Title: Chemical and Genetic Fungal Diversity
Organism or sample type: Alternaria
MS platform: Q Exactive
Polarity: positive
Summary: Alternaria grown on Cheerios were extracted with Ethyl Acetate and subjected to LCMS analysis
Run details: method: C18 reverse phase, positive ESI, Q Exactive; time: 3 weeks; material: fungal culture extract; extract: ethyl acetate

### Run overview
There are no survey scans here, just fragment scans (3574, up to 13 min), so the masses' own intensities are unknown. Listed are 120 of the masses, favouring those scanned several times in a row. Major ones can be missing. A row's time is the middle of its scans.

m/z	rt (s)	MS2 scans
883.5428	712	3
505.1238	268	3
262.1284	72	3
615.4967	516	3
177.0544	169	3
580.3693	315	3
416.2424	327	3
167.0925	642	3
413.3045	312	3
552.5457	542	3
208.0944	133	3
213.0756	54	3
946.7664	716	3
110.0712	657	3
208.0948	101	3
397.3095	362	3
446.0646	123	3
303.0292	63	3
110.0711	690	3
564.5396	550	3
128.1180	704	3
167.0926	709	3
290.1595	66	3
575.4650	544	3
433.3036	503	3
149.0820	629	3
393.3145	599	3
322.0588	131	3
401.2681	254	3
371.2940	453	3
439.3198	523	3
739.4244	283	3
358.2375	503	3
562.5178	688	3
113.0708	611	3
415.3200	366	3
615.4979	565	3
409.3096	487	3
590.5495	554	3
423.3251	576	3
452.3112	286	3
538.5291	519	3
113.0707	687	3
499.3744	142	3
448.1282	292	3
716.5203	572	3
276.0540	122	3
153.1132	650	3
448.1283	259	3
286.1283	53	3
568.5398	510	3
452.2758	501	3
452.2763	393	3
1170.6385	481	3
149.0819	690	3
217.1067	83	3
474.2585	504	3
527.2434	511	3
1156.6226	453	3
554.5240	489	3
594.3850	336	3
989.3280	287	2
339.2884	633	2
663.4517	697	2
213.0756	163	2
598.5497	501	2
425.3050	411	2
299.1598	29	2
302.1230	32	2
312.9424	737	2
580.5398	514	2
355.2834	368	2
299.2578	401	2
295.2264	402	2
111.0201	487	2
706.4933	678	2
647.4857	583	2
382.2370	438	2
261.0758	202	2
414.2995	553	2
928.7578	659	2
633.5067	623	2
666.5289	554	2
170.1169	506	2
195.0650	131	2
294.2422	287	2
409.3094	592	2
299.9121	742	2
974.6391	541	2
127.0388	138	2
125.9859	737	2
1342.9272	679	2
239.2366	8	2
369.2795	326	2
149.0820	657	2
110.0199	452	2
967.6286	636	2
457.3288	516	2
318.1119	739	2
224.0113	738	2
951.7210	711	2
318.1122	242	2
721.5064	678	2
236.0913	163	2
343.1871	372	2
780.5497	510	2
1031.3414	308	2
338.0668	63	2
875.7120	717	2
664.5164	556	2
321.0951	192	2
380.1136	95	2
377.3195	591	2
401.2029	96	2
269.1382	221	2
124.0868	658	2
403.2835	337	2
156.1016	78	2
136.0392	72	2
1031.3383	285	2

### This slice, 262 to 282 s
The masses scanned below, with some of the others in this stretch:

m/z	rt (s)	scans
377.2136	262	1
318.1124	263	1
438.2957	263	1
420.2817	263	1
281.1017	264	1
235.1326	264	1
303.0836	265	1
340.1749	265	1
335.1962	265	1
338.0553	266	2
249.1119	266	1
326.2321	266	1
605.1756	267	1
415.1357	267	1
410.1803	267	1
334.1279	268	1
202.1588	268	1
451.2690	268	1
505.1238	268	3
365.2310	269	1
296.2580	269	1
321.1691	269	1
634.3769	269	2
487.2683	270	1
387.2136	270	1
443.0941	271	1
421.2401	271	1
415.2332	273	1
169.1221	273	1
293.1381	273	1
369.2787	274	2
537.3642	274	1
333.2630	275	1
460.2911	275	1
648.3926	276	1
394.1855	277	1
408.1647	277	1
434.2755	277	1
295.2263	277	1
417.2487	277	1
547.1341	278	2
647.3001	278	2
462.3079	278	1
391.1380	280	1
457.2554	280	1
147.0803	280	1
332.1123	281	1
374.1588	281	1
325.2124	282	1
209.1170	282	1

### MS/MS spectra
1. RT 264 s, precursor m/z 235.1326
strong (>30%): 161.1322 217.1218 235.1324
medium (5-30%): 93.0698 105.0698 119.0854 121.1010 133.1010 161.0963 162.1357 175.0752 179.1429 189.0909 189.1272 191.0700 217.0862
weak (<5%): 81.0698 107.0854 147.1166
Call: Ion formula C14H19O3+; adduct and structure open.
Annotated peaks:
- 81.0698: C6H9+
- 93.0698: C7H9+
- 105.0698: C8H9+
- 107.0854: C8H11+
- 119.0854: C9H11+
- 133.1010: C10H13+
- 147.1166: C11H15+ (C3H4O3 lost)
- 161.0963: C11H13O+ (C3H6O2 lost)
- 161.1322: C12H17+ (C2H2O3 lost)
- 175.0752: C11H11O2+ (C3H8O lost)
- 179.1429: C12H19O+ (C2O2 lost)
- 189.0909: C12H13O2+ (C2H6O lost)
- 189.1272: C13H17O+ (CH2O2 lost)
- 191.0700: C11H11O3+ (C3H8 lost)
- 217.1218: C14H17O2+ (H2O lost)
- 235.1324: C14H19O3+ (precursor)

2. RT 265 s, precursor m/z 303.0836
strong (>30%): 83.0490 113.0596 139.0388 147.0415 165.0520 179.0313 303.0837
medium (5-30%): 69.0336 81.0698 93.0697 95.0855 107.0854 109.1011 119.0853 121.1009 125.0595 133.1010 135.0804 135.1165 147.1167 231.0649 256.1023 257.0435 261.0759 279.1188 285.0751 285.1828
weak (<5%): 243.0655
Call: C14H16NaO6+; most likely C14H16O6 as [M+Na]+. No structure assigned.
Annotated peaks:
- 69.0336: C4H5O+
- 81.0698: C6H9+
- 83.0490: C5H7O+
- 93.0697: C7H9+
- 95.0855: C7H11+
- 107.0854: C8H11+
- 109.1011: C8H13+
- 113.0596: C6H9O2+
- 119.0853: C9H11+
- 125.0595: C7H9O2+
- 133.1010: C10H13+
- 135.0804: C9H11O+
- 135.1165: C10H15+
- 139.0388: C7H7O3+
- 147.0415: C7H8NaO2+
- 147.1167: C11H15+
- 165.0520: C7H10NaO3+
- 179.0313: C7H8NaO4+
- 231.0649: C13H11O4+
- 243.0655: C14H11O4+
- 261.0759: C14H13O5+
- 303.0837: C14H16NaO6+ (precursor)

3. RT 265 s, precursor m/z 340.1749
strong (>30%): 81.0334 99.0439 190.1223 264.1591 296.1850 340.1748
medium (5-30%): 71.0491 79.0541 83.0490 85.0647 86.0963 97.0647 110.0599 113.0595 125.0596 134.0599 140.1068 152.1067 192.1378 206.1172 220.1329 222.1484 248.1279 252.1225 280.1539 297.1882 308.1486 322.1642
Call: Ion formula C17H26NO6+; adduct and structure open.
Annotated peaks:
- 71.0491: C4H7O+
- 79.0541: C6H7+
- 81.0334: C5H5O+
- 83.0490: C5H7O+
- 85.0647: C5H9O+
- 86.0963: C5H12N+
- 97.0647: C6H9O+
- 99.0439: C5H7O2+
- 110.0599: C6H8NO+
- 113.0595: C6H9O2+
- 125.0596: C7H9O2+
- 134.0599: C8H8NO+
- 140.1068: C8H14NO+
- 152.1067: C9H14NO+
- 190.1223: C12H16NO+
- 192.1378: C12H18NO+
- 206.1172: C12H16NO2+
- 220.1329: C13H18NO2+
- 222.1484: C13H20NO2+
- 248.1279: C14H18NO3+ (C3H8O3 lost)
- 252.1225: C13H18NO4+ (C4H8O2 lost)
- 264.1591: C15H22NO3+ (C2H4O3 lost)
- 280.1539: C15H22NO4+ (C2H4O2 lost)
- 296.1850: C16H26NO4+ (CO2 lost)
- 308.1486: C16H22NO5+ (CH4O lost)
- 322.1642: C17H24NO5+ (H2O lost)
- 340.1748: C17H26NO6+ (precursor)

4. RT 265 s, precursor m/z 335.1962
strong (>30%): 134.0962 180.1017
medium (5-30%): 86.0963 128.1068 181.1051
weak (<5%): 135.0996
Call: C18H27N2O4+; most likely C18H26N2O4 as [M+H]+. No structure assigned.
Annotated peaks:
- 86.0963: C5H12N+
- 128.1068: C7H14NO+
- 134.0962: C9H12N+
- 180.1017: C10H14NO2+
Candidates for C18H26N2O4 [M+H]+, with the chance of each:
- Simplicilliumtide H, CCC(C)C(NC(C)=O)C(=O)N(C)C(Cc1ccccc1)C(=O)O, p=0.24
- CC(=O)NC(CC(C)C)C(=O)N(C)C(Cc1ccccc1)C(=O)O (in silico), p=0.06
- other, p=0.70

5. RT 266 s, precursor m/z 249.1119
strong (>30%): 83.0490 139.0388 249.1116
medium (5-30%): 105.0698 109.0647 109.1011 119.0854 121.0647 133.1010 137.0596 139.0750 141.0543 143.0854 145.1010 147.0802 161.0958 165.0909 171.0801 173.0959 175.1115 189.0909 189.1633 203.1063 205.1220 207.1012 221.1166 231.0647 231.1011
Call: Ion formula C14H17O4+; adduct and structure open.
Annotated peaks:
- 83.0490: C5H7O+
- 105.0698: C8H9+
- 109.0647: C7H9O+
- 109.1011: C8H13+
- 119.0854: C9H11+
- 121.0647: C8H9O+
- 133.1010: C10H13+
- 137.0596: C8H9O2+
- 139.0388: C7H7O3+
- 139.0750: C8H11O2+
- 141.0543: C7H9O3+
- 143.0854: C11H11+
- 145.1010: C11H13+
- 147.0802: C10H11O+
- 161.0958: C11H13O+ (C3H4O3 lost)
- 165.0909: C10H13O2+ (C4H4O2 lost)
- 171.0801: C12H11O+ (C2H6O3 lost)
- 173.0959: C12H13O+ (C2H4O3 lost)
- 175.1115: C12H15O+ (C2H2O3 lost)
- 189.0909: C12H13O2+ (C2H4O2 lost)
- 203.1063: C13H15O2+ (CH2O2 lost)
- 205.1220: C13H17O2+ (CO2 lost)
- 207.1012: C12H15O3+ (C2H2O lost)
- 221.1166: C13H17O3+ (CO lost)
- 231.1011: C14H15O3+ (H2O lost)
- 249.1116: C14H17O4+ (precursor)

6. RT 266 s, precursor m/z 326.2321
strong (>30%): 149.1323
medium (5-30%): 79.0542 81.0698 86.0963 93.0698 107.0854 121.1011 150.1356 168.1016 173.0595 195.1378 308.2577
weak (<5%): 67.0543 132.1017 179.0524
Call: Ion formula C18H32NO4+; adduct and structure open.
Annotated peaks:
- 67.0543: C5H7+
- 79.0542: C6H7+
- 81.0698: C6H9+
- 86.0963: C5H12N+
- 93.0698: C7H9+
- 107.0854: C8H11+
- 132.1017: C6H14NO2+
- 149.1323: C11H17+
- 168.1016: C9H14NO2+
- 173.0595: C11H9O2+
- 195.1378: C12H19O2+

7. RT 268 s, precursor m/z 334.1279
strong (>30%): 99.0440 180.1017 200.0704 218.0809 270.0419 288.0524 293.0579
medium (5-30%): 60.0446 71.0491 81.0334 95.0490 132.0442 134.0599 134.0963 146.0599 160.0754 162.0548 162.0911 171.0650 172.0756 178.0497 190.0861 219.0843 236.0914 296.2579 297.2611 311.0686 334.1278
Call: Ion formula C17H20NO6+; adduct and structure open.
Annotated peaks:
- 60.0446: C2H6NO+
- 71.0491: C4H7O+
- 81.0334: C5H5O+
- 95.0490: C6H7O+
- 99.0440: C5H7O2+
- 132.0442: C8H6NO+
- 134.0599: C8H8NO+
- 134.0963: C9H12N+
- 146.0599: C9H8NO+
- 160.0754: C10H10NO+
- 162.0548: C9H8NO2+
- 162.0911: C10H12NO+
- 171.0650: C8H11O4+
- 172.0756: C11H10NO+
- 178.0497: C9H8NO3+
- 180.1017: C10H14NO2+
- 190.0861: C11H12NO2+
- 200.0704: C12H10NO2+
- 218.0809: C12H12NO3+
- 236.0914: C12H14NO4+ (C5H6O2 lost)
- 334.1278: C17H20NO6+ (precursor)

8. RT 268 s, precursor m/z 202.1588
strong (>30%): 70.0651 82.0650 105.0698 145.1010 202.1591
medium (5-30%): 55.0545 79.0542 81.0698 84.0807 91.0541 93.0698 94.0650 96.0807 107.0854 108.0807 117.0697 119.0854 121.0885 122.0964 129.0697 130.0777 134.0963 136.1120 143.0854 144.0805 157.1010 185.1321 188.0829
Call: Ion formula C14H20N+; adduct and structure open.
Annotated peaks:
- 55.0545: C4H7+
- 70.0651: C4H8N+
- 79.0542: C6H7+
- 81.0698: C6H9+
- 82.0650: C5H8N+
- 84.0807: C5H10N+
- 91.0541: C7H7+
- 93.0698: C7H9+
- 94.0650: C6H8N+
- 96.0807: C6H10N+
- 105.0698: C8H9+ (C6H11N lost)
- 107.0854: C8H11+ (C6H9N lost)
- 108.0807: C7H10N+ (C7H10 lost)
- 117.0697: C9H9+ (C5H11N lost)
- 119.0854: C9H11+ (C5H9N lost)
- 122.0964: C8H12N+ (C6H8 lost)
- 129.0697: C10H9+ (C4H11N lost)
- 130.0777: C10H10+•
- 134.0963: C9H12N+ (C5H8 lost)
- 136.1120: C9H14N+ (C5H6 lost)
- 143.0854: C11H11+ (C3H9N lost)
- 144.0805: C10H10N+ (C4H10 lost)
- 145.1010: C11H13+ (C3H7N lost)
- 157.1010: C12H13+ (C2H7N lost)
- 185.1321: C14H17+ (NH3 lost)
- 202.1591: C14H20N+ (precursor)

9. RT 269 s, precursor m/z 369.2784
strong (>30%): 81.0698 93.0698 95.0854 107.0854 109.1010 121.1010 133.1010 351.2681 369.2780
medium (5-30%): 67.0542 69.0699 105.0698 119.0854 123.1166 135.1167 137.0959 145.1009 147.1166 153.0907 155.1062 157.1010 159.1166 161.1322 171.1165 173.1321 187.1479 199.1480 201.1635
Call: Ion formula C25H37O2+; adduct and structure open.
Annotated peaks:
- 67.0542: C5H7+
- 69.0699: C5H9+
- 81.0698: C6H9+
- 93.0698: C7H9+
- 95.0854: C7H11+
- 105.0698: C8H9+
- 107.0854: C8H11+
- 109.1010: C8H13+
- 119.0854: C9H11+
- 123.1166: C9H15+
- 133.1010: C10H13+
- 135.1167: C10H15+
- 137.0959: C9H13O+
- 145.1009: C11H13+
- 147.1166: C11H15+
- 153.0907: C9H13O2+
- 155.1062: C9H15O2+
- 157.1010: C12H13+
- 159.1166: C12H15+
- 161.1322: C12H17+
- 171.1165: C13H15+
- 173.1321: C13H17+
- 187.1479: C14H19+
- 199.1480: C15H19+
- 201.1635: C15H21+
- 351.2681: C25H35O+ (H2O lost)
- 369.2780: C25H37O2+ (precursor)

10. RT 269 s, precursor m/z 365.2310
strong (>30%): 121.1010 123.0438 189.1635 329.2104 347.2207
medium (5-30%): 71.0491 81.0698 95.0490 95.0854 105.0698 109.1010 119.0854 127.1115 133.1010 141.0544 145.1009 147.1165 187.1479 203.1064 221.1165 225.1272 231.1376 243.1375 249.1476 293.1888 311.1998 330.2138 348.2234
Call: Ion formula C21H33O5+; adduct and structure open.
Annotated peaks:
- 71.0491: C4H7O+
- 81.0698: C6H9+
- 95.0490: C6H7O+
- 95.0854: C7H11+
- 105.0698: C8H9+
- 109.1010: C8H13+
- 119.0854: C9H11+
- 123.0438: C7H7O2+
- 127.1115: C8H15O+
- 133.1010: C10H13+
- 141.0544: C7H9O3+
- 145.1009: C11H13+
- 147.1165: C11H15+
- 187.1479: C14H19+
- 189.1635: C14H21+
- 203.1064: C13H15O2+
- 221.1165: C13H17O3+
- 231.1376: C15H19O2+
- 249.1476: C15H21O3+
- 293.1888: C21H25O+
- 311.1998: C21H27O2+ (3 H2O lost)
- 329.2104: C21H29O3+ (2 H2O lost)
- 347.2207: C21H31O4+ (H2O lost)

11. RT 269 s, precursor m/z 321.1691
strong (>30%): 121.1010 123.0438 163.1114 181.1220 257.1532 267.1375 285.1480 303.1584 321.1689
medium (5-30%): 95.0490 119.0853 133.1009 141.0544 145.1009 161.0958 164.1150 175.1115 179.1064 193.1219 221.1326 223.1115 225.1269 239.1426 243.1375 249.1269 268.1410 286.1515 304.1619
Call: C18H25O5+; most likely C18H24O5 as [M+H]+. No structure assigned.
Annotated peaks:
- 95.0490: C6H7O+
- 119.0853: C9H11+
- 123.0438: C7H7O2+
- 133.1009: C10H13+
- 141.0544: C7H9O3+
- 145.1009: C11H13+
- 161.0958: C11H13O+
- 163.1114: C11H15O+
- 175.1115: C12H15O+
- 179.1064: C11H15O2+
- 181.1220: C11H17O2+
- 193.1219: C12H17O2+
- 221.1326: C17H17+
- 223.1115: C16H15O+
- 225.1269: C16H17O+
- 239.1426: C17H19O+
- 243.1375: C16H19O2+ (C2H6O3 lost)
- 249.1269: C18H17O+
- 257.1532: C17H21O2+ (CH2O2 + H2O lost)
- 267.1375: C18H19O2+ (3 H2O lost)
- 285.1480: C18H21O3+ (2 H2O lost)
- 303.1584: C18H23O4+ (H2O lost)
- 321.1689: C18H25O5+ (precursor)
Candidates for C18H24O5 [M+H]+, with the chance of each:
- CC12CCC3C(CCC4(O)C(O)C(=O)C=CC34O)C1CCC2=O, p=0.04
- Tricycloalternarene L, CC(CCC(=O)O)C1=CCC2(C)OC3=C(CC12)C(=O)CCC3O, p=0.03
- Tricycloalternarene a, CC(CCC(=O)O)C1=CCC2(C)OC3=C(CC12)C(=O)C(O)CC3, p=0.03
- other, p=0.90

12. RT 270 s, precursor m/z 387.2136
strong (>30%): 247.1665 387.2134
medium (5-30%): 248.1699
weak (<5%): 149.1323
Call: C21H32NaO5+; most likely C21H32O5 as [M+Na]+. No structure assigned.
Annotated peaks:
- 149.1323: C11H17+
- 247.1665: C14H24NaO2+
- 387.2134: C21H32NaO5+ (precursor)
Candidates for C21H32O5 [M+Na]+, with the chance of each:
- Talarolutin B, CC1CC(=O)C2=C(O1)OC1(C)CCC3C(C)(C)C(O)CC(O)C3(C)C1C2, p=0.22
- Tricycloalternarene 6a, CC(CCC(O)C(C)(C)O)C1=CCC2(C)OC3=C(CC12)C(=O)CCC3O, p=0.11
- Tricycloalternarene E, CC(CO)CCCC(C)C1=CCC2(C)OC3=C(CC12O)C(=O)C(O)CC3, p=0.11
- Tricycloalternarene 6b, CC(CCC(O)C(C)(C)O)C1=CCC2(C)OC3=C(CC12)C(=O)C(O)CC3, p=0.08
- other, p=0.48

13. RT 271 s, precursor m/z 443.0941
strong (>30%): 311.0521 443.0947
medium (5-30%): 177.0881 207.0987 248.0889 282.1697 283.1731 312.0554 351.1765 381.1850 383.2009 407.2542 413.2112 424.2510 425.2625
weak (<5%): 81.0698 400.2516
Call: Ion formula C20H20NaO10+; adduct and structure open.
Annotated peaks:
- 81.0698: C6H9+
- 177.0881: C9H14NaO2+
- 311.0521: C15H12NaO6+
- 443.0947: C20H20NaO10+ (precursor)

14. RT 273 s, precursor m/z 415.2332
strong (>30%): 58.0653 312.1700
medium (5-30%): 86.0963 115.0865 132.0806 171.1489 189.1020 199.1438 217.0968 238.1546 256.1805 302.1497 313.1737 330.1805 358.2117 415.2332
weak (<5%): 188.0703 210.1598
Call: Tentoxin, C22H30N4O4, [M+H]+, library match (level 2). SMILES CC(C)CC1NC(=O)C(C)N(C)C(=O)CNC(=O)C(=Cc2ccccc2)N(C)C1=O A positional isomer or stereoisomer could give the same spectrum.
Annotated peaks:
- 58.0653: C3H8N+
- 86.0963: C5H12N+
- 115.0865: C5H11N2O+
- 132.0806: C9H10N+
- 171.1489: C9H19N2O+
- 188.0703: C11H10NO2+
- 189.1020: C11H13N2O+
- 199.1438: C10H19N2O2+
- 210.1598: C11H20N3O+
- 217.0968: C12H13N2O2+
- 238.1546: C12H20N3O2+
- 256.1805: C16H22N3+
- 302.1497: C16H20N3O3+
- 312.1700: C18H22N3O2+
- 330.1805: C18H24N3O3+ (C4H7NO lost)
- 358.2117: C20H28N3O3+ (C2H3NO lost)
- 415.2332: C22H31N4O4+ (precursor)

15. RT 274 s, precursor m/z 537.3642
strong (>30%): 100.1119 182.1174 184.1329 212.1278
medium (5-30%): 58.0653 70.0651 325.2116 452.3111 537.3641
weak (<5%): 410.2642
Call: C28H49N4O6+; most likely C28H48N4O6 as [M+H]+. No structure assigned. Class: Peptidomimetics.
Annotated peaks:
- 58.0653: C3H8N+
- 70.0651: C4H8N+
- 100.1119: C6H14N+
- 182.1174: C10H16NO2+
- 184.1329: C10H18NO2+
- 212.1278: C11H18NO3+
- 325.2116: C17H29N2O4+
- 410.2642: C21H36N3O5+
- 452.3111: C24H42N3O5+ (C4H7NO lost)
- 537.3641: C28H49N4O6+ (precursor)

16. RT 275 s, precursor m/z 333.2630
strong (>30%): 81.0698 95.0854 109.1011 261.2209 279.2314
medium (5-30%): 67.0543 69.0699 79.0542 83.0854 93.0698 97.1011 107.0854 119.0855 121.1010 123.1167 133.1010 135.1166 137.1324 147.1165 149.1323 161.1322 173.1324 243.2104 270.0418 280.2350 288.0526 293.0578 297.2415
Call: C18H37O5+; most likely C18H36O5 as [M+H]+. No structure assigned.
Annotated peaks:
- 67.0543: C5H7+
- 69.0699: C5H9+
- 79.0542: C6H7+
- 81.0698: C6H9+
- 83.0854: C6H11+
- 93.0698: C7H9+
- 95.0854: C7H11+
- 97.1011: C7H13+
- 107.0854: C8H11+
- 109.1011: C8H13+
- 119.0855: C9H11+
- 123.1167: C9H15+
- 133.1010: C10H13+
- 135.1166: C10H15+
- 137.1324: C10H17+
- 147.1165: C11H15+
- 149.1323: C11H17+
- 161.1322: C12H17+
- 173.1324: C13H17+
- 243.2104: C18H27+
- 261.2209: C18H29O+
- 279.2314: C18H31O2+ (3 H2O lost)
- 297.2415: C18H33O3+ (2 H2O lost)

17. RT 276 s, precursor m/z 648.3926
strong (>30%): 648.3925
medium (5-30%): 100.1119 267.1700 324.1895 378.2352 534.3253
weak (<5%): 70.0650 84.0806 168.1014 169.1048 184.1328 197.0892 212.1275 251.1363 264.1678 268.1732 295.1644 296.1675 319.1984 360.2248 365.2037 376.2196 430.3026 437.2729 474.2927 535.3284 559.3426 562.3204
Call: C31H55N5NaO8+; most likely C31H55N5O8 as [M+Na]+. No structure assigned.
Annotated peaks:
- 70.0650: C4H8N+
- 84.0806: C5H10N+
- 100.1119: C6H14N+
- 168.1014: C9H14NO2+
- 184.1328: C10H18NO2+
- 197.0892: C7H14N2NaO3+
- 212.1275: C11H18NO3+
- 251.1363: C11H20N2NaO3+
- 264.1678: C12H23N3NaO2+
- 267.1700: C14H23N2O3+
- 268.1732: C10H23N5NaO2+
- 295.1644: C15H23N2O4+
- 324.1895: C14H27N3NaO4+
- 437.2729: C20H38N4NaO5+
- 534.3253: C25H45N5NaO6+
- 562.3204: C26H45N5NaO7+ (C5H10O lost)
- 648.3925: C31H55N5NaO8+ (precursor)

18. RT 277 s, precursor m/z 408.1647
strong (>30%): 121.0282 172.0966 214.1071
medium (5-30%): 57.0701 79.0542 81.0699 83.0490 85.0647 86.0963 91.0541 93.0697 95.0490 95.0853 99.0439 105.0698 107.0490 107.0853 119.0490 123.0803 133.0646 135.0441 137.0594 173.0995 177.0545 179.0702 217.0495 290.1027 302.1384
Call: Ion formula C20H26NO8+; adduct and structure open.
Annotated peaks:
- 57.0701: C4H9+
- 79.0542: C6H7+
- 81.0699: C6H9+
- 83.0490: C5H7O+
- 85.0647: C5H9O+
- 86.0963: C5H12N+
- 91.0541: C7H7+
- 93.0697: C7H9+
- 95.0490: C6H7O+
- 95.0853: C7H11+
- 99.0439: C5H7O2+
- 105.0698: C8H9+
- 107.0490: C7H7O+
- 107.0853: C8H11+
- 119.0490: C8H7O+
- 121.0282: C7H5O2+
- 123.0803: C8H11O+
- 133.0646: C9H9O+
- 135.0441: C8H7O2+
- 137.0594: C8H9O2+
- 172.0966: C8H14NO3+
- 177.0545: C10H9O3+
- 179.0702: C10H11O3+
- 214.1071: C10H16NO4+
- 217.0495: C12H9O4+
- 290.1027: C15H16NO5+
- 302.1384: C17H20NO4+

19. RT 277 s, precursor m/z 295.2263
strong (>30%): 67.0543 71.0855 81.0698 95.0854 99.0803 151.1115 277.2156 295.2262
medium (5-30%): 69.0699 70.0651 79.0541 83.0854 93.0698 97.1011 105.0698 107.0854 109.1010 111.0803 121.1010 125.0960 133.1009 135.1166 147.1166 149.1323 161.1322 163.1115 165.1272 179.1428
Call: C18H30O3, seen as [M+H]+: FA 18:3;O. Only the carbons, unsaturation and extra oxygens of the chain are known.
Annotated peaks:
- 67.0543: C5H7+
- 69.0699: C5H9+
- 71.0855: C5H11+
- 79.0541: C6H7+
- 81.0698: C6H9+
- 83.0854: C6H11+
- 93.0698: C7H9+
- 95.0854: C7H11+
- 97.1011: C7H13+
- 99.0803: C6H11O+
- 105.0698: C8H9+
- 107.0854: C8H11+
- 109.1010: C8H13+
- 125.0960: C8H13O+
- 133.1009: C10H13+
- 135.1166: C10H15+
- 147.1166: C11H15+
- 149.1323: C11H17+
- 151.1115: C10H15O+
- 161.1322: C12H17+
- 163.1115: C11H15O+
- 165.1272: C11H17O+
- 179.1428: C12H19O+
- 277.2156: C18H29O2+ (H2O lost)
- 295.2262: C18H31O3+ (precursor)

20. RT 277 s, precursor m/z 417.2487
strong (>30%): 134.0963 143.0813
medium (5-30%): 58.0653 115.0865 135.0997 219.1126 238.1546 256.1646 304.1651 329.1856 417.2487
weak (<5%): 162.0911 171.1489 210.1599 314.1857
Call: C22H33N4O4+; most likely C22H32N4O4 as [M+H]+. No structure assigned. Class: Carboxylic acids and derivatives.
Annotated peaks:
- 58.0653: C3H8N+
- 115.0865: C5H11N2O+
- 134.0963: C9H12N+
- 143.0813: C6H11N2O2+
- 162.0911: C10H12NO+
- 171.1489: C9H19N2O+
- 210.1599: C11H20N3O+
- 219.1126: C12H15N2O2+
- 238.1546: C12H20N3O2+
- 256.1646: C12H22N3O3+
- 304.1651: C16H22N3O3+
- 314.1857: C18H24N3O2+
- 329.1856: C19H25N2O3+ (C3H8N2O lost)
- 417.2487: C22H33N4O4+ (precursor)
Candidates for C22H32N4O4 [M+H]+, with the chance of each:
- CC(C)CC1N=C(O)C(C)N(C)C(=O)CN=C(O)C(Cc2ccccc2)N(C)C1=O, p=0.14
- CC(C)CC1NC(=O)C(Cc2ccccc2)N(C)C(=O)CNC(=O)C(C)N(C)C1=O (in silico), p=0.03
- other, p=0.83

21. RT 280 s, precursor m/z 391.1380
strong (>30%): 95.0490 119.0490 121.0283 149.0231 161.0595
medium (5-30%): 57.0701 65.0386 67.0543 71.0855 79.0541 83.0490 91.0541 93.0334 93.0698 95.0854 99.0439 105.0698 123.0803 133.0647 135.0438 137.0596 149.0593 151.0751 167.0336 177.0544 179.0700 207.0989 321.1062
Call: Ion formula C20H23O8+; adduct and structure open.
Annotated peaks:
- 57.0701: C4H9+
- 65.0386: C5H5+
- 67.0543: C5H7+
- 71.0855: C5H11+
- 79.0541: C6H7+
- 83.0490: C5H7O+
- 91.0541: C7H7+
- 93.0334: C6H5O+
- 93.0698: C7H9+
- 95.0490: C6H7O+
- 95.0854: C7H11+
- 99.0439: C5H7O2+
- 105.0698: C8H9+
- 119.0490: C8H7O+
- 121.0283: C7H5O2+
- 123.0803: C8H11O+
- 133.0647: C9H9O+
- 135.0438: C8H7O2+
- 137.0596: C8H9O2+
- 149.0231: C8H5O3+
- 149.0593: C9H9O2+
- 151.0751: C9H11O2+
- 161.0595: C10H9O2+
- 167.0336: C8H7O4+
- 177.0544: C10H9O3+
- 179.0700: C10H11O3+

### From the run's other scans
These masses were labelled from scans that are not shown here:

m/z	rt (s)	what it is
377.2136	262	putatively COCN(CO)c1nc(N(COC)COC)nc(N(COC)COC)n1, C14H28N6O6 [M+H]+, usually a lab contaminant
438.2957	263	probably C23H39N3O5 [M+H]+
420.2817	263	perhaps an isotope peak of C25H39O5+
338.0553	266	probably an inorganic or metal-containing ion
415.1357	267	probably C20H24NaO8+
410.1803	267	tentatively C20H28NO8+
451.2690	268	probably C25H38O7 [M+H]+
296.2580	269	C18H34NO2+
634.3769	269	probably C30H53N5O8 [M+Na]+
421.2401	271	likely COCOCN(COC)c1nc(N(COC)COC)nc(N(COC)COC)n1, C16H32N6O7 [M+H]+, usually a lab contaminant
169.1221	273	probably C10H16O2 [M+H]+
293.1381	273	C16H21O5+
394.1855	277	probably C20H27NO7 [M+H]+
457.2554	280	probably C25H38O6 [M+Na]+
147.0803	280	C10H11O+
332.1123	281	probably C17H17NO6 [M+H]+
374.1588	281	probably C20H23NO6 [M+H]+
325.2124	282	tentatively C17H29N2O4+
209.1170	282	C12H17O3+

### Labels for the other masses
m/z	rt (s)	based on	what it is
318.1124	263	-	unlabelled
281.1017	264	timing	probably [M+H]+ of the molecule that gives 303.0836 (C14H16O6)
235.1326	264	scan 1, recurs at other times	C14H19O3+ (perhaps background, or a peak's tail)
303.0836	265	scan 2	probably C14H16O6 [M+Na]+
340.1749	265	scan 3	C17H26NO6+
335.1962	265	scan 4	probably C18H26N2O4 [M+H]+
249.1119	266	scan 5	C14H17O4+
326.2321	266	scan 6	C18H32NO4+
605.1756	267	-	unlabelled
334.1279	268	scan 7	C17H20NO6+
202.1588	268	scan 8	C14H20N+
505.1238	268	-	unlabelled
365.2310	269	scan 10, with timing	probably [M+H]+ of the molecule that gives 387.2136 (C21H32O5)
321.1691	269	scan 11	probably C18H24O5 [M+H]+
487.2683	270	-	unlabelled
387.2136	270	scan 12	probably C21H32O5 [M+Na]+
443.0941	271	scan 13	C20H20NaO10+
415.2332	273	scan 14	putatively Tentoxin or an isomer, C22H30N4O4 [M+H]+
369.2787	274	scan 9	C25H37O2+
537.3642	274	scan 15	probably C28H48N4O6 [M+H]+
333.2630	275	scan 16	probably C18H36O5 [M+H]+
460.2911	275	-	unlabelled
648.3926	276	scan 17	probably C31H55N5O8 [M+Na]+
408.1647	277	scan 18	C20H26NO8+
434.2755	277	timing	probably [M+NH4]+ of the molecule that gives 417.2487 (C22H32N4O4)
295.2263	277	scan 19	putatively FA 18:3;O, C18H30O3 [M+H]+
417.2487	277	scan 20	probably C22H32N4O4 [M+H]+
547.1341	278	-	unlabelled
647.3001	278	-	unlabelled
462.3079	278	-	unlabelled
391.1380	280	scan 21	C20H23O8+

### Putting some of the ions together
- At 265 s, 2 masses probably come from one molecule, C14H16O6: 303.0836 [M+Na]+ and 281.1017 [M+H]+.
- At 270 s, 2 masses probably come from one molecule, C21H32O5: 387.2136 [M+Na]+ and 365.2310 [M+H]+.
- At 277 s, 2 masses probably come from one molecule, C22H32N4O4: 417.2487 [M+H]+ and 434.2755 [M+NH4]+.